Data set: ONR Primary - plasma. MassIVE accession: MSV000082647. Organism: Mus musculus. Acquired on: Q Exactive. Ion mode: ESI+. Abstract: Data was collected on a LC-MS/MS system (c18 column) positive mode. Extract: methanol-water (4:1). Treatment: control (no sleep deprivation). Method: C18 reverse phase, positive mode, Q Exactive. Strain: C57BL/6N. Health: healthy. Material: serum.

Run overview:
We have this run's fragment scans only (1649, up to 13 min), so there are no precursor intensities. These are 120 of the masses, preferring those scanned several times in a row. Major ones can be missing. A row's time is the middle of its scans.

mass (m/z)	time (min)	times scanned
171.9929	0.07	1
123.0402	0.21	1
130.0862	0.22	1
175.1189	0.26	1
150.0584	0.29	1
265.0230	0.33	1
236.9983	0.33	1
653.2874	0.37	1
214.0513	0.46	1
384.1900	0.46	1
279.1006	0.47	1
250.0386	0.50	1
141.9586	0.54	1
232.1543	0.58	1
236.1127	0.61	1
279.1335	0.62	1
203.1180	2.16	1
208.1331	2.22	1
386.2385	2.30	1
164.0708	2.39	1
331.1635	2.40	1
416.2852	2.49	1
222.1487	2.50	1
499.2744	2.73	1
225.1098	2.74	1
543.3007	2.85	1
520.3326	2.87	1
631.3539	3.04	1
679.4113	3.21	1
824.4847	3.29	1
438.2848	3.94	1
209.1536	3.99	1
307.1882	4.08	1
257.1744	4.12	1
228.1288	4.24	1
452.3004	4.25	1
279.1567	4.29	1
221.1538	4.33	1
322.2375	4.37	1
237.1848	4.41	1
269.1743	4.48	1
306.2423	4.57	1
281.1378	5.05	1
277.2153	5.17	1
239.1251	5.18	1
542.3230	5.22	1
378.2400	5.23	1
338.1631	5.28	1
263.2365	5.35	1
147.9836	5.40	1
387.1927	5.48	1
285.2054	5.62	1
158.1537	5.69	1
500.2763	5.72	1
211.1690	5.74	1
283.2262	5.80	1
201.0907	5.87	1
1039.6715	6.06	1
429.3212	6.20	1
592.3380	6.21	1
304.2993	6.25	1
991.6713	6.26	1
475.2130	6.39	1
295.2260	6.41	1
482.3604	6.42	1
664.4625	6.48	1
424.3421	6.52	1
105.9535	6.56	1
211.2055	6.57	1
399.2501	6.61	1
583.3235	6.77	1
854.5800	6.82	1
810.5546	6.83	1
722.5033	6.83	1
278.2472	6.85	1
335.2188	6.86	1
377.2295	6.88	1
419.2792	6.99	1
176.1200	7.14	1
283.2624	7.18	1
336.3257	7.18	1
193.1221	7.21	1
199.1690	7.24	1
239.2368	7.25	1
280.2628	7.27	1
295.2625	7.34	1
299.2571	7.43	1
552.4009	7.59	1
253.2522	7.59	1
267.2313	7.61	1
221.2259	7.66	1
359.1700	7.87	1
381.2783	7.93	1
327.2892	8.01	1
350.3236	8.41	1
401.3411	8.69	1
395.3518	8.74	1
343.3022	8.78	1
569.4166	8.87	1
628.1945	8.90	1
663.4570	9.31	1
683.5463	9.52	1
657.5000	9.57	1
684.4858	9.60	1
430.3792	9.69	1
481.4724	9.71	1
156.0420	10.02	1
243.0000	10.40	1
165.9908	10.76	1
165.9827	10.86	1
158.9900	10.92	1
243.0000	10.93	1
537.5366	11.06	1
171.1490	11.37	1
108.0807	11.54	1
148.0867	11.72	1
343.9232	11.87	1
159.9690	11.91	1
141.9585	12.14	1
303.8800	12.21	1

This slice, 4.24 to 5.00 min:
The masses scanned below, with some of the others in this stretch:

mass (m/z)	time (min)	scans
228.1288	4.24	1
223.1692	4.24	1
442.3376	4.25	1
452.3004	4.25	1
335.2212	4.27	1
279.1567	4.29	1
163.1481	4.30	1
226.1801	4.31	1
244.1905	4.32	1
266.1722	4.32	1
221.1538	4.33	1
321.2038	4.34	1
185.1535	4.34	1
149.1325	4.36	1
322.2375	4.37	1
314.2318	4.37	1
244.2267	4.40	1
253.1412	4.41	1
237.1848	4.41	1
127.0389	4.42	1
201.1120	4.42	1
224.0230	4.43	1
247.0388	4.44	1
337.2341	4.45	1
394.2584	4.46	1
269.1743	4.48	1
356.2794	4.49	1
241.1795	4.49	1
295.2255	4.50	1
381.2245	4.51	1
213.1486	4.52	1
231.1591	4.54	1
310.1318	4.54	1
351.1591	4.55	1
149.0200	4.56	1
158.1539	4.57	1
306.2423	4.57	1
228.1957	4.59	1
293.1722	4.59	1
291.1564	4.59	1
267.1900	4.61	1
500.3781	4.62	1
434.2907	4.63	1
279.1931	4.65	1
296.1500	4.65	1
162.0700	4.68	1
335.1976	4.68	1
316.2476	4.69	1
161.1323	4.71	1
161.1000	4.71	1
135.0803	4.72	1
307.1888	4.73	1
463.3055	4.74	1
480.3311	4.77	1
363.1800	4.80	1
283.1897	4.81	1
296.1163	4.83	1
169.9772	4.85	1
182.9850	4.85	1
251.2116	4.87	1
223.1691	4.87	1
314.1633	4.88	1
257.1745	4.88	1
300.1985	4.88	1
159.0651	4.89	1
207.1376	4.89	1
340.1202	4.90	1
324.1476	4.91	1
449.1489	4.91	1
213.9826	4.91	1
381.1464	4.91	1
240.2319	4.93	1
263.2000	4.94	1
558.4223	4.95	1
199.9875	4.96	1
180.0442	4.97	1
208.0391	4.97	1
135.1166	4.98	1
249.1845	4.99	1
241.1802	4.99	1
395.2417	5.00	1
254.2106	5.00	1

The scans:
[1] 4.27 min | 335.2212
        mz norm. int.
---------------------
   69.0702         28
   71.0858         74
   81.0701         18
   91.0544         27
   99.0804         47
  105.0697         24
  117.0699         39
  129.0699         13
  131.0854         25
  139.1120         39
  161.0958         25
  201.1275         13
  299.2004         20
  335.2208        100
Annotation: The ion is C20H31O4+. Confidence 1.00.
Annotated peaks:
- 69.0702 = C5H9+
- 71.0858 = C5H11+
- 81.0701 = C6H9+
- 91.0544 = C7H7+
- 99.0804 = C6H11O+
- 105.0697 = C8H9+
- 117.0699 = C9H9+
- 129.0699 = C10H9+
- 131.0854 = C10H11+
- 139.1120 = C9H15O+
- 161.0958 = C11H13O+
- 201.1275 = C14H17O+
- 299.2004 = C20H27O2+ loss of 2 H2O
- 335.2208 = C20H31O4+ (precursor)

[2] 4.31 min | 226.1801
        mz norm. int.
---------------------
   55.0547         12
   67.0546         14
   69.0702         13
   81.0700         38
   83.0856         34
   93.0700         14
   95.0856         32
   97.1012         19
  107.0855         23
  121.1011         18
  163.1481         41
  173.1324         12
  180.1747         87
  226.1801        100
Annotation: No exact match. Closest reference: FA 13:1;O2 ([M+H-H2O]+ 227.1642), shifted by -0.9840 (+HN -O). Ion formula C13H24NO2+. Reads as O replaced by NH (such as acid to amide). The scaffold is a hypothesis.
Annotated peaks:
- 55.0547 = C4H7+
- 67.0546 = C5H7+
- 69.0702 = C5H9+
- 81.0700 = C6H9+
- 83.0856 = C6H11+
- 93.0700 = C7H9+
- 95.0856 = C7H11+
- 97.1012 = C7H13+
- 107.0855 = C8H11+
- 121.1011 = C9H13+
- 163.1481 = C12H19+ loss of CH5NO2
- 180.1747 = C12H22N+ loss of CH2O2
- 226.1801 = C13H24NO2+ (precursor)

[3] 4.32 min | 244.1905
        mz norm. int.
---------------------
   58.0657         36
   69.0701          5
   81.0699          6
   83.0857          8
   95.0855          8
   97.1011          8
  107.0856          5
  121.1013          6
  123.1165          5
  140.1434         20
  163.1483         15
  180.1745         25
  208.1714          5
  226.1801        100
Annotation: Likely formula C13H25NO3 ([M+H]+, ion C13H26NO3+). Confidence 0.93. Class: Fatty Acyls.
Ranked candidates for C13H25NO3 [M+H]+:
- 0.21 13-amino-13-oxotridecanoic acid, NC(=O)CCCCCCCCCCCC(=O)O (in silico)
- 0.79 something else
Annotated peaks:
- 58.0657 = C3H8N+
- 69.0701 = C5H9+
- 81.0699 = C6H9+
- 83.0857 = C6H11+
- 95.0855 = C7H11+
- 97.1011 = C7H13+
- 107.0856 = C8H11+
- 121.1013 = C9H13+
- 123.1165 = C9H15+
- 140.1434 = C9H18N+
- 163.1483 = C12H19+
- 180.1745 = C12H22N+ loss of CH2O2 + H2O
- 226.1801 = C13H24NO2+ loss of H2O

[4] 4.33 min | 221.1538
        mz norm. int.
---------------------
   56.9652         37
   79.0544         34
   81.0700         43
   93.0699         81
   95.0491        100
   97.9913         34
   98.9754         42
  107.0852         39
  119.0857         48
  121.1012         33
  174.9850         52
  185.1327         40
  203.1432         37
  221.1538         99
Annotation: The ion is C14H21O2+. Confidence 0.98.
Annotated peaks:
- 79.0544 = C6H7+
- 81.0700 = C6H9+
- 93.0699 = C7H9+
- 95.0491 = C6H7O+
- 107.0852 = C8H11+
- 119.0857 = C9H11+
- 121.1012 = C9H13+
- 185.1327 = C14H17+ loss of 2 H2O
- 203.1432 = C14H19O+ loss of H2O
- 221.1538 = C14H21O2+ (precursor)

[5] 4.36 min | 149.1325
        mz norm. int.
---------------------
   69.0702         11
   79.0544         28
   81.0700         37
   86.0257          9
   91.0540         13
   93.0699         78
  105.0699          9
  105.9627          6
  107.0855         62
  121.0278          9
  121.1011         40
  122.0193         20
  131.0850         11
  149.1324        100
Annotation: The ion is C11H17+. Confidence 1.00.
Annotated peaks:
- 69.0702 = C5H9+ loss of C6H8
- 79.0544 = C6H7+ loss of C5H10
- 81.0700 = C6H9+ loss of C5H8
- 91.0540 = C7H7+ loss of C4H10
- 93.0699 = C7H9+ loss of C4H8
- 105.0699 = C8H9+ loss of C3H8
- 107.0855 = C8H11+ loss of C3H6
- 121.1011 = C9H13+ loss of C2H4
- 149.1324 = C11H17+ (precursor)

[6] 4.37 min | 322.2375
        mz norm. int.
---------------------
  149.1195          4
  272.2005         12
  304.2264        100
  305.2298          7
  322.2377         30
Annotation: Likely formula C19H31NO3 ([M+H]+, ion C19H32NO3+). Confidence 0.99.
Annotated peaks:
- 272.2005 = C18H26NO+
- 304.2264 = C19H30NO2+ loss of H2O
- 322.2377 = C19H32NO3+ (precursor)

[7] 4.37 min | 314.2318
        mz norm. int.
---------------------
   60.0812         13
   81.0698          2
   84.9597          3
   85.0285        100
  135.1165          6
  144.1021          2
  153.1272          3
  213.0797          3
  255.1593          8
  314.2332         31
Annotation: C17H32NO4, seen as [M]+: CAR 10:1. The chain is known only by its carbons and double bonds.
Annotated peaks:
- 60.0812 = C3H10N+
- 85.0285 = C4H5O2+
- 135.1165 = C10H15+
- 153.1272 = C10H17O+
- 255.1593 = C14H23O4+ loss of C3H9N
- 314.2332 = C17H32NO4+ (precursor)

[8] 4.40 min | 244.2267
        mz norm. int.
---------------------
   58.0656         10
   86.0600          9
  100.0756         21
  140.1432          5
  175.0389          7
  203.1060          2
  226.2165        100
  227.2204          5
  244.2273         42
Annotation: Likely formula C14H29NO2 ([M+H]+, ion C14H30NO2+). Confidence 0.94.
Annotated peaks:
- 58.0656 = C3H8N+
- 86.0600 = C4H8NO+
- 100.0756 = C5H10NO+
- 140.1432 = C9H18N+
- 226.2165 = C14H28NO+ loss of H2O
- 244.2273 = C14H30NO2+ (precursor)

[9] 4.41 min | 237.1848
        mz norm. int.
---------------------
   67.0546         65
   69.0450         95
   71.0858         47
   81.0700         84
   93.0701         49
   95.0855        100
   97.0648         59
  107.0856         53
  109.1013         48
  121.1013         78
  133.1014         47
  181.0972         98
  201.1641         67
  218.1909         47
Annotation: Likely formula C15H24O2 ([M+H]+, ion C15H25O2+). Confidence 0.92.
Annotated peaks:
- 67.0546 = C5H7+
- 71.0858 = C5H11+
- 81.0700 = C6H9+
- 93.0701 = C7H9+
- 95.0855 = C7H11+
- 97.0648 = C6H9O+
- 107.0856 = C8H11+
- 109.1013 = C8H13+
- 121.1013 = C9H13+
- 133.1014 = C10H13+
- 201.1641 = C15H21+ loss of 2 H2O

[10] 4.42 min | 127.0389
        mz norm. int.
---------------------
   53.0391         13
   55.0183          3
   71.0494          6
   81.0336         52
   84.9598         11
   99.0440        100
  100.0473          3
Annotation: The ion is C6H7O3+. Confidence 1.00.
Annotated peaks:
- 53.0391 = C4H5+ loss of C2H2O3
- 71.0494 = C4H7O+ loss of C2O2
- 81.0336 = C5H5O+ loss of CH2O2
- 99.0440 = C5H7O2+ loss of CO

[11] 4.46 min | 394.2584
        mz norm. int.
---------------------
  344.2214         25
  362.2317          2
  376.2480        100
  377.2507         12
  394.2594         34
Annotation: Likely formula C22H35NO5 ([M+H]+, ion C22H36NO5+). Confidence 0.99. Class: Prenol lipids.
Annotated peaks:
- 344.2214 = C21H30NO3+
- 376.2480 = C22H34NO4+ loss of H2O
- 394.2594 = C22H36NO5+ (precursor)

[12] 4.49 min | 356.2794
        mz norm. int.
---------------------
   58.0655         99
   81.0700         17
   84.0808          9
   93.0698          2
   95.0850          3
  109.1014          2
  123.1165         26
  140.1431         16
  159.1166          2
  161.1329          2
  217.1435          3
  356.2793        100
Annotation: The ion is C20H38NO4+. Confidence 1.00. Class: Fatty Acyls.
Annotated peaks:
- 58.0655 = C3H8N+
- 81.0700 = C6H9+
- 84.0808 = C5H10N+
- 123.1165 = C9H15+
- 140.1431 = C9H18N+
- 356.2793 = C20H38NO4+ (precursor)

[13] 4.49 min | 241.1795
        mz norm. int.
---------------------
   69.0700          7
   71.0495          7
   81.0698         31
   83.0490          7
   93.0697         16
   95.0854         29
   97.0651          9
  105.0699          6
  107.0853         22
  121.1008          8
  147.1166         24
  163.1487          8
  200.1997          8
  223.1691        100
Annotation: The ion is C14H25O3+. Confidence 0.98.
Annotated peaks:
- 69.0700 = C5H9+
- 71.0495 = C4H7O+
- 81.0698 = C6H9+
- 83.0490 = C5H7O+
- 93.0697 = C7H9+
- 95.0854 = C7H11+
- 97.0651 = C6H9O+
- 105.0699 = C8H9+
- 107.0853 = C8H11+
- 121.1008 = C9H13+
- 147.1166 = C11H15+
- 163.1487 = C12H19+ loss of C2H6O3
- 223.1691 = C14H23O2+ loss of H2O

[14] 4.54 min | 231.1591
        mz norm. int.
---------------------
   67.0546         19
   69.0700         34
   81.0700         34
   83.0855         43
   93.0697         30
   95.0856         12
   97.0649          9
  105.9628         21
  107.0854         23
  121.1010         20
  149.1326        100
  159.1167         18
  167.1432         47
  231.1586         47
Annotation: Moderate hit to Dodecanedioic acid, O=C(O)CCCCCCCCCCC(=O)O; C12H22O4 as [M+H]+. The formula is firmer than the structure. In shorthand, FA 12:1;O2. The spectrum does not place double bonds or branches.
Annotated peaks:
- 67.0546 = C5H7+
- 69.0700 = C5H9+
- 81.0700 = C6H9+
- 83.0855 = C6H11+
- 93.0697 = C7H9+
- 95.0856 = C7H11+
- 97.0649 = C6H9O+
- 107.0854 = C8H11+
- 121.1010 = C9H13+
- 149.1326 = C11H17+
- 159.1167 = C12H15+
- 167.1432 = C11H19O+ loss of CH2O2 + H2O
- 231.1586 = C12H23O4+ (precursor)

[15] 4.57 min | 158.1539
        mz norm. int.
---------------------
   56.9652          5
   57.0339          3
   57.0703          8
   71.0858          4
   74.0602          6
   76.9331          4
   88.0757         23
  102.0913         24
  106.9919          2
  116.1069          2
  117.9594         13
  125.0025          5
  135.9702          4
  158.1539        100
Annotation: Likely formula C9H19NO ([M+H]+, ion C9H20NO+). Confidence 0.93.
Annotated peaks:
- 57.0339 = C3H5O+
- 57.0703 = C4H9+
- 71.0858 = C5H11+ loss of C4H9NO
- 74.0602 = C3H8NO+ loss of C6H12
- 88.0757 = C4H10NO+ loss of C5H10
- 102.0913 = C5H12NO+ loss of C4H8
- 116.1069 = C6H14NO+ loss of C3H6
- 158.1539 = C9H20NO+ (precursor)

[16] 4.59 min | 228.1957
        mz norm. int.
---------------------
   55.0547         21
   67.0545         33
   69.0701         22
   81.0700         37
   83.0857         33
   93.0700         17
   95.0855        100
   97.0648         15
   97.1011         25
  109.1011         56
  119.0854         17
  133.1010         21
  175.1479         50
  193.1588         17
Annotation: The ion is C13H26NO2+. Confidence 1.00.
Annotated peaks:
- 55.0547 = C4H7+
- 67.0545 = C5H7+
- 69.0701 = C5H9+
- 81.0700 = C6H9+
- 83.0857 = C6H11+
- 93.0700 = C7H9+
- 95.0855 = C7H11+
- 97.0648 = C6H9O+
- 97.1011 = C7H13+
- 109.1011 = C8H13+
- 119.0854 = C9H11+
- 133.1010 = C10H13+
- 175.1479 = C13H19+ loss of 2 H2O + NH3
- 193.1588 = C13H21O+ loss of H2O + NH3

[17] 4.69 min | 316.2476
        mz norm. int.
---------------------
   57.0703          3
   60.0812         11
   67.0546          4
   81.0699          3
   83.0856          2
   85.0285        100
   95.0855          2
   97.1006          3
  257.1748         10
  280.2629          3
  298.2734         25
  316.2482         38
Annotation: Level 3: CAR 10:0 | C17H33NO4 | [M+H]+. The spectrum gives chain length, not branching or attachment site.
Annotated peaks:
- 60.0812 = C3H10N+
- 85.0285 = C4H5O2+
- 257.1748 = C14H25O4+ loss of C3H9N
- 316.2482 = C17H34NO4+ (precursor)

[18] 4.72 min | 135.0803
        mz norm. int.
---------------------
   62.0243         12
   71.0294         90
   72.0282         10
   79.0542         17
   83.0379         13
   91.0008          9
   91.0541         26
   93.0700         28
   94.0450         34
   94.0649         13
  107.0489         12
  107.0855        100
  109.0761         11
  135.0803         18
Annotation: Likely formula C9H10O ([M+H]+, ion C9H11O+). Confidence 0.95. Class: Benzene and substituted derivatives.
Ranked candidates for C9H10O [M+H]+:
- 0.15 2,4-Dimethylbenzaldehyde, Cc1ccc(C=O)c(C)c1
- 0.09 3,4-Dimethylbenzaldehyde, Cc1ccc(C=O)cc1C
- 0.05 3,5-Dimethylbenzaldehyde, Cc1cc(C)cc(C=O)c1
- 0.04 2,3-Dimethylbenzaldehyde, Cc1cccc(C=O)c1C
- 0.67 something else
Annotated peaks:
- 79.0542 = C6H7+ loss of C3H4O
- 91.0541 = C7H7+ loss of C2H4O
- 93.0700 = C7H9+ loss of C2H2O
- 107.0489 = C7H7O+ loss of C2H4
- 107.0855 = C8H11+ loss of CO
- 135.0803 = C9H11O+ (precursor)

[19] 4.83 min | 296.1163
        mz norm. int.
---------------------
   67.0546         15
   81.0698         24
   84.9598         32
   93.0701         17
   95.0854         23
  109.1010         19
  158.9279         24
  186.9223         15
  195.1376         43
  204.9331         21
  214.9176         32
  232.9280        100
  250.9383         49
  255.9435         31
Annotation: Best ion formula, uncertain: C11H22NO6S+. The call may need more than this one scan. Some main peaks are unassigned, so the spectrum may be mixed.

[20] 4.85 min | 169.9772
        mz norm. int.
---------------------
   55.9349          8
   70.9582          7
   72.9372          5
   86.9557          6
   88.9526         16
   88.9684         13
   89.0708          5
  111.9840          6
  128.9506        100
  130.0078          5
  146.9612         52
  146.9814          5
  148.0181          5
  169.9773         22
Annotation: Likely inorganic or metal-containing ion. Confidence 0.80.

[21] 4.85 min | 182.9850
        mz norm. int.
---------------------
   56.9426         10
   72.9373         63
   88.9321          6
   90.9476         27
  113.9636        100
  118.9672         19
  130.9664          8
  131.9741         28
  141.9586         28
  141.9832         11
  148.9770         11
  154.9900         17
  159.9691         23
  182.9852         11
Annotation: Likely inorganic or metal-containing ion. Confidence 0.80.

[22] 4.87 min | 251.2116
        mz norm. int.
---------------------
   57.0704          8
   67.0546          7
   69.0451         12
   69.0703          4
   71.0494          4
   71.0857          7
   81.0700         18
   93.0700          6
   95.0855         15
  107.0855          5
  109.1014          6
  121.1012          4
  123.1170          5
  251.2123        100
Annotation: Tentative formulas, best first: C15H27N2O+ 0.74. Top candidate: [M+H]+ of C15H26N2O. If C15H27N2O+: fragment formulas: 123.1170 C9H15+, 121.1012 C9H13+, 109.1014 C8H13+, 107.0855 C8H11+, 95.0855 C7H11+, 93.0700 C7H9+, 81.0700 C6H9+, 71.0857 C5H11+, 71.0494 C4H7O+, 69.0703 C5H9+, 69.0451 C3H5N2+, 67.0546 C5H7+, 57.0704 C4H9+.

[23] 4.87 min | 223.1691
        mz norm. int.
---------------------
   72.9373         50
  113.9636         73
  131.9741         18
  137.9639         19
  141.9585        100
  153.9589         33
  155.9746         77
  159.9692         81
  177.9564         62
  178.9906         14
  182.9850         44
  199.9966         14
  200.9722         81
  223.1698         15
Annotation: Best ion formula, uncertain: C14H23O2+. Some main peaks are unassigned, so the spectrum may be mixed.

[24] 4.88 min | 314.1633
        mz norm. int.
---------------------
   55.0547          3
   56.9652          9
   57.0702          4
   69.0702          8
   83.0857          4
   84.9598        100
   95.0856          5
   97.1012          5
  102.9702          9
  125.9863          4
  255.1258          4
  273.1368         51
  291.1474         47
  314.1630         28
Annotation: Low-mass fragments fit 97.1012 C7H13+, 95.0856 C7H11+, 69.0702 C5H9+.

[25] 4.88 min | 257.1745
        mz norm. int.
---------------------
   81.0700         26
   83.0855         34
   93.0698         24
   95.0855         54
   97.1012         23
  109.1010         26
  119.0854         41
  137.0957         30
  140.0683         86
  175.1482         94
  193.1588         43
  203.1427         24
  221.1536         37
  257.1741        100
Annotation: Likely formula C14H24O4 ([M+H]+, ion C14H25O4+). Confidence 0.93.
Annotated peaks:
- 81.0700 = C6H9+
- 83.0855 = C6H11+
- 93.0698 = C7H9+
- 95.0855 = C7H11+
- 97.1012 = C7H13+
- 109.1010 = C8H13+
- 119.0854 = C9H11+
- 137.0957 = C9H13O+
- 175.1482 = C13H19+
- 193.1588 = C13H21O+ loss of CH2O2 + H2O
- 203.1427 = C14H19O+ loss of 3 H2O
- 221.1536 = C14H21O2+ loss of 2 H2O
- 257.1741 = C14H25O4+ (precursor)

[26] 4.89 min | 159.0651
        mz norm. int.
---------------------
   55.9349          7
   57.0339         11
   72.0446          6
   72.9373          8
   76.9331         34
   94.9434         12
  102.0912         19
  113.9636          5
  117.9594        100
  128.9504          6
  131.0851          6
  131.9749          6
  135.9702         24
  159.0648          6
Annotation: Likely inorganic or metal-containing ion. A better scan would help confirm this. Confidence 0.78.

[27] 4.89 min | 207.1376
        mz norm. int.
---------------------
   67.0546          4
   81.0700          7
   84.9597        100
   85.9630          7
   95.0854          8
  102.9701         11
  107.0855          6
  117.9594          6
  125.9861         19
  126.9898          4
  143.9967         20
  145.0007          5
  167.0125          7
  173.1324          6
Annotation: The ion is C13H19O2+. This ion alone may not settle the call. Some main peaks are unassigned, so the spectrum may be mixed.

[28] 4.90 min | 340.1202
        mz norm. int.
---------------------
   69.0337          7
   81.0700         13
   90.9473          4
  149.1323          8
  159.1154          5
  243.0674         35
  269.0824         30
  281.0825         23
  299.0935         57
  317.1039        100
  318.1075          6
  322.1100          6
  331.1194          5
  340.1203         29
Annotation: Low-mass fragments fit 149.1323 C11H17+, 81.0700 C6H9+, 69.0337 C4H5O+.

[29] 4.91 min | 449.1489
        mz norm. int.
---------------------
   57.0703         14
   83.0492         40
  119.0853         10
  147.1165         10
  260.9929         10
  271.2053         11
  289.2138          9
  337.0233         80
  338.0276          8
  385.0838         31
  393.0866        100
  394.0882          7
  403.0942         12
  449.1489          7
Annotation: Neutral losses: C4H8 to 393.0866. Low-mass fragments fit 147.1165 C11H15+, 119.0853 C9H11+, 83.0492 C5H7O+, 57.0703 C4H9+. Tentative formulas, best first: C20H25N4O6S+ 0.32.

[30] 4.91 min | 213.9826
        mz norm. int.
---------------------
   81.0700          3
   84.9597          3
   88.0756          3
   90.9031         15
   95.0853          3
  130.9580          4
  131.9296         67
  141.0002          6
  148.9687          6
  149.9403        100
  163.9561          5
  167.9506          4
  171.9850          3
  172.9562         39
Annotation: Likely inorganic or metal-containing ion. Confidence 0.80.

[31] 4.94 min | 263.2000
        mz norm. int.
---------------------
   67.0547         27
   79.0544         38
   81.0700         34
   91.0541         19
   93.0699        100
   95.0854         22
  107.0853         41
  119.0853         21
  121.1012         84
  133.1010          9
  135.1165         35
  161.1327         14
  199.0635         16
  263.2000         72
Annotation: A weak lead: FA 17:3;O, C17H28O3, [M+H-H2O]+. Confidence 0.56.
Annotated peaks:
- 67.0547 = C5H7+
- 79.0544 = C6H7+
- 81.0700 = C6H9+
- 91.0541 = C7H7+
- 93.0699 = C7H9+
- 95.0854 = C7H11+
- 107.0853 = C8H11+
- 119.0853 = C9H11+
- 121.1012 = C9H13+
- 133.1010 = C10H13+
- 135.1165 = C10H15+
- 161.1327 = C12H17+
- 263.2000 = C17H27O2+ (precursor)

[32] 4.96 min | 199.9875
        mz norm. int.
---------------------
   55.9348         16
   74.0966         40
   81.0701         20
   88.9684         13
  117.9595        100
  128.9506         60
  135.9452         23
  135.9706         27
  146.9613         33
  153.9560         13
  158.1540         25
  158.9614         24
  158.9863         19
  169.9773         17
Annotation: Likely inorganic or metal-containing ion. Confidence 0.80.

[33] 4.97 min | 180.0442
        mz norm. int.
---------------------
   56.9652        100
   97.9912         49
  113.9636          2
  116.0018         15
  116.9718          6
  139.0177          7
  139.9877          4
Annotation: Reads as calcium adduct ion (CaC6H10N3O+). Confidence 0.94.

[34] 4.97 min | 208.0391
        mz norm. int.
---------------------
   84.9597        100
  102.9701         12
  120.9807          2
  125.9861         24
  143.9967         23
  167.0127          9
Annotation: Reads as calcium adduct ion (CaC7H10N3O2+). Confidence 0.80.

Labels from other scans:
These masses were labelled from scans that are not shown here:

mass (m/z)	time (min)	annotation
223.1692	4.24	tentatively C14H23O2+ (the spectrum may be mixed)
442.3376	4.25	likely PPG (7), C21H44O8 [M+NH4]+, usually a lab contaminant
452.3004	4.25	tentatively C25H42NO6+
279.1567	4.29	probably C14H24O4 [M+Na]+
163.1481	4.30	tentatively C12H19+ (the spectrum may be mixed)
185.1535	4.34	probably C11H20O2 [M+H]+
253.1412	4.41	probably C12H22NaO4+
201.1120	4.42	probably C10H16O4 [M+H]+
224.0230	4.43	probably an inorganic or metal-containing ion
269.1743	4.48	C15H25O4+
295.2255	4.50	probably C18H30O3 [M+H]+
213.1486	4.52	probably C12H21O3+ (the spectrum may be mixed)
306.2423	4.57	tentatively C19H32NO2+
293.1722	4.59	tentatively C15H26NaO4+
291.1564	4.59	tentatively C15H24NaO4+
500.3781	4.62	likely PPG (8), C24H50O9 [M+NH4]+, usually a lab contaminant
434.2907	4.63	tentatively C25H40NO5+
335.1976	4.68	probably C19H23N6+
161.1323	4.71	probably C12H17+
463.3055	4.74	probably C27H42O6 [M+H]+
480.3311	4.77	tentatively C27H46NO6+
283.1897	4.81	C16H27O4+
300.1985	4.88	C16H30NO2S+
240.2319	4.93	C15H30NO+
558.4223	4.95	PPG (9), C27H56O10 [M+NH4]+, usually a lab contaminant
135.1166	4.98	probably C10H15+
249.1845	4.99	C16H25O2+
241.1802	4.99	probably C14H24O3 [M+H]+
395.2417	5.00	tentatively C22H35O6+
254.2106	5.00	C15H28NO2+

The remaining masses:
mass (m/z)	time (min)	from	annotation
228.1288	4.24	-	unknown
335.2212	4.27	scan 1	C20H31O4+
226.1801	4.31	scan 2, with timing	probably [M+H-H2O]+ of the molecule that gives 244.1905 (C13H25NO3)
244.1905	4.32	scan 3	probably C13H25NO3 [M+H]+
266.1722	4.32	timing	probably [M+Na]+ of the molecule that gives 244.1905 (C13H25NO3)
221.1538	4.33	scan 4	C14H21O2+
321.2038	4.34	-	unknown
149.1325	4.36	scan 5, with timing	probably [M+H-2H2O]+ of the molecule that gives 185.1535 (C11H20O2)
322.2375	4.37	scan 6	probably C19H31NO3 [M+H]+
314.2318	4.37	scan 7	putatively CAR 10:1, C17H32NO4 [M]+
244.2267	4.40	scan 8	probably C14H29NO2 [M+H]+
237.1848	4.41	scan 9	probably C15H24O2 [M+H]+
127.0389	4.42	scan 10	C6H7O3+
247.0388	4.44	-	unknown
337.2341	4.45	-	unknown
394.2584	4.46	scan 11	probably C22H35NO5 [M+H]+
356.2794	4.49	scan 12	C20H38NO4+
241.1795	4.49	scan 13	C14H25O3+
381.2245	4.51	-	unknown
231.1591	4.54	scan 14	tentatively Dodecanedioic acid or an isomer, C12H22O4 [M+H]+
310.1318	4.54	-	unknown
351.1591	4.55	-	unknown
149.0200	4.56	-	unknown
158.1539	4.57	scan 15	probably C9H19NO [M+H]+
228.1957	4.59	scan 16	C13H26NO2+
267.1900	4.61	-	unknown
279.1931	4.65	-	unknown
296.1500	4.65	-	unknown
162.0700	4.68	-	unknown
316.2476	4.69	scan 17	CAR 10:0, C17H33NO4 [M+H]+
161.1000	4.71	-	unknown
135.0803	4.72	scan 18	probably C9H10O [M+H]+
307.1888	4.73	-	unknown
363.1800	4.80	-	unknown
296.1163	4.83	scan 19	tentatively C11H22NO6S+ (the spectrum may be mixed)
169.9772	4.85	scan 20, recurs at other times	probably an inorganic or metal-containing ion (perhaps background, or a peak's tail)
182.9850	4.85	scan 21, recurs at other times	probably an inorganic or metal-containing ion (perhaps background, or a peak's tail)
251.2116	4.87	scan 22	unknown
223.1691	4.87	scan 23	tentatively C14H23O2+ (the spectrum may be mixed)
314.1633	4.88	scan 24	unknown
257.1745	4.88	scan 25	probably C14H24O4 [M+H]+
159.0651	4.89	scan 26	probably an inorganic or metal-containing ion
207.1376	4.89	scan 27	probably C13H19O2+ (the spectrum may be mixed)
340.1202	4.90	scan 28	unknown
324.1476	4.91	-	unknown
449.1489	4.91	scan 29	unknown
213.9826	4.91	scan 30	probably an inorganic or metal-containing ion
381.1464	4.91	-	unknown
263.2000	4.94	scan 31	tentatively FA 17:3;O, C17H28O3 [M+H-H2O]+
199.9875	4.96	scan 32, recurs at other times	probably an inorganic or metal-containing ion (perhaps background, or a peak's tail)
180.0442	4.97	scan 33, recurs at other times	probably a calcium adduct ion (perhaps background, or a peak's tail)
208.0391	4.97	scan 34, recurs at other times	probably a calcium adduct ion (perhaps background, or a peak's tail)

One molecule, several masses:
- At 4.32 min, 3 masses probably come from one molecule, C13H25NO3: 244.1905 [M+H]+, 266.1722 [M+Na]+ and 226.1801 [M+H-H2O]+.
- At 4.34 min, 2 masses probably come from one molecule, C11H20O2: 185.1535 [M+H]+ and 149.1325 [M+H-2H2O]+.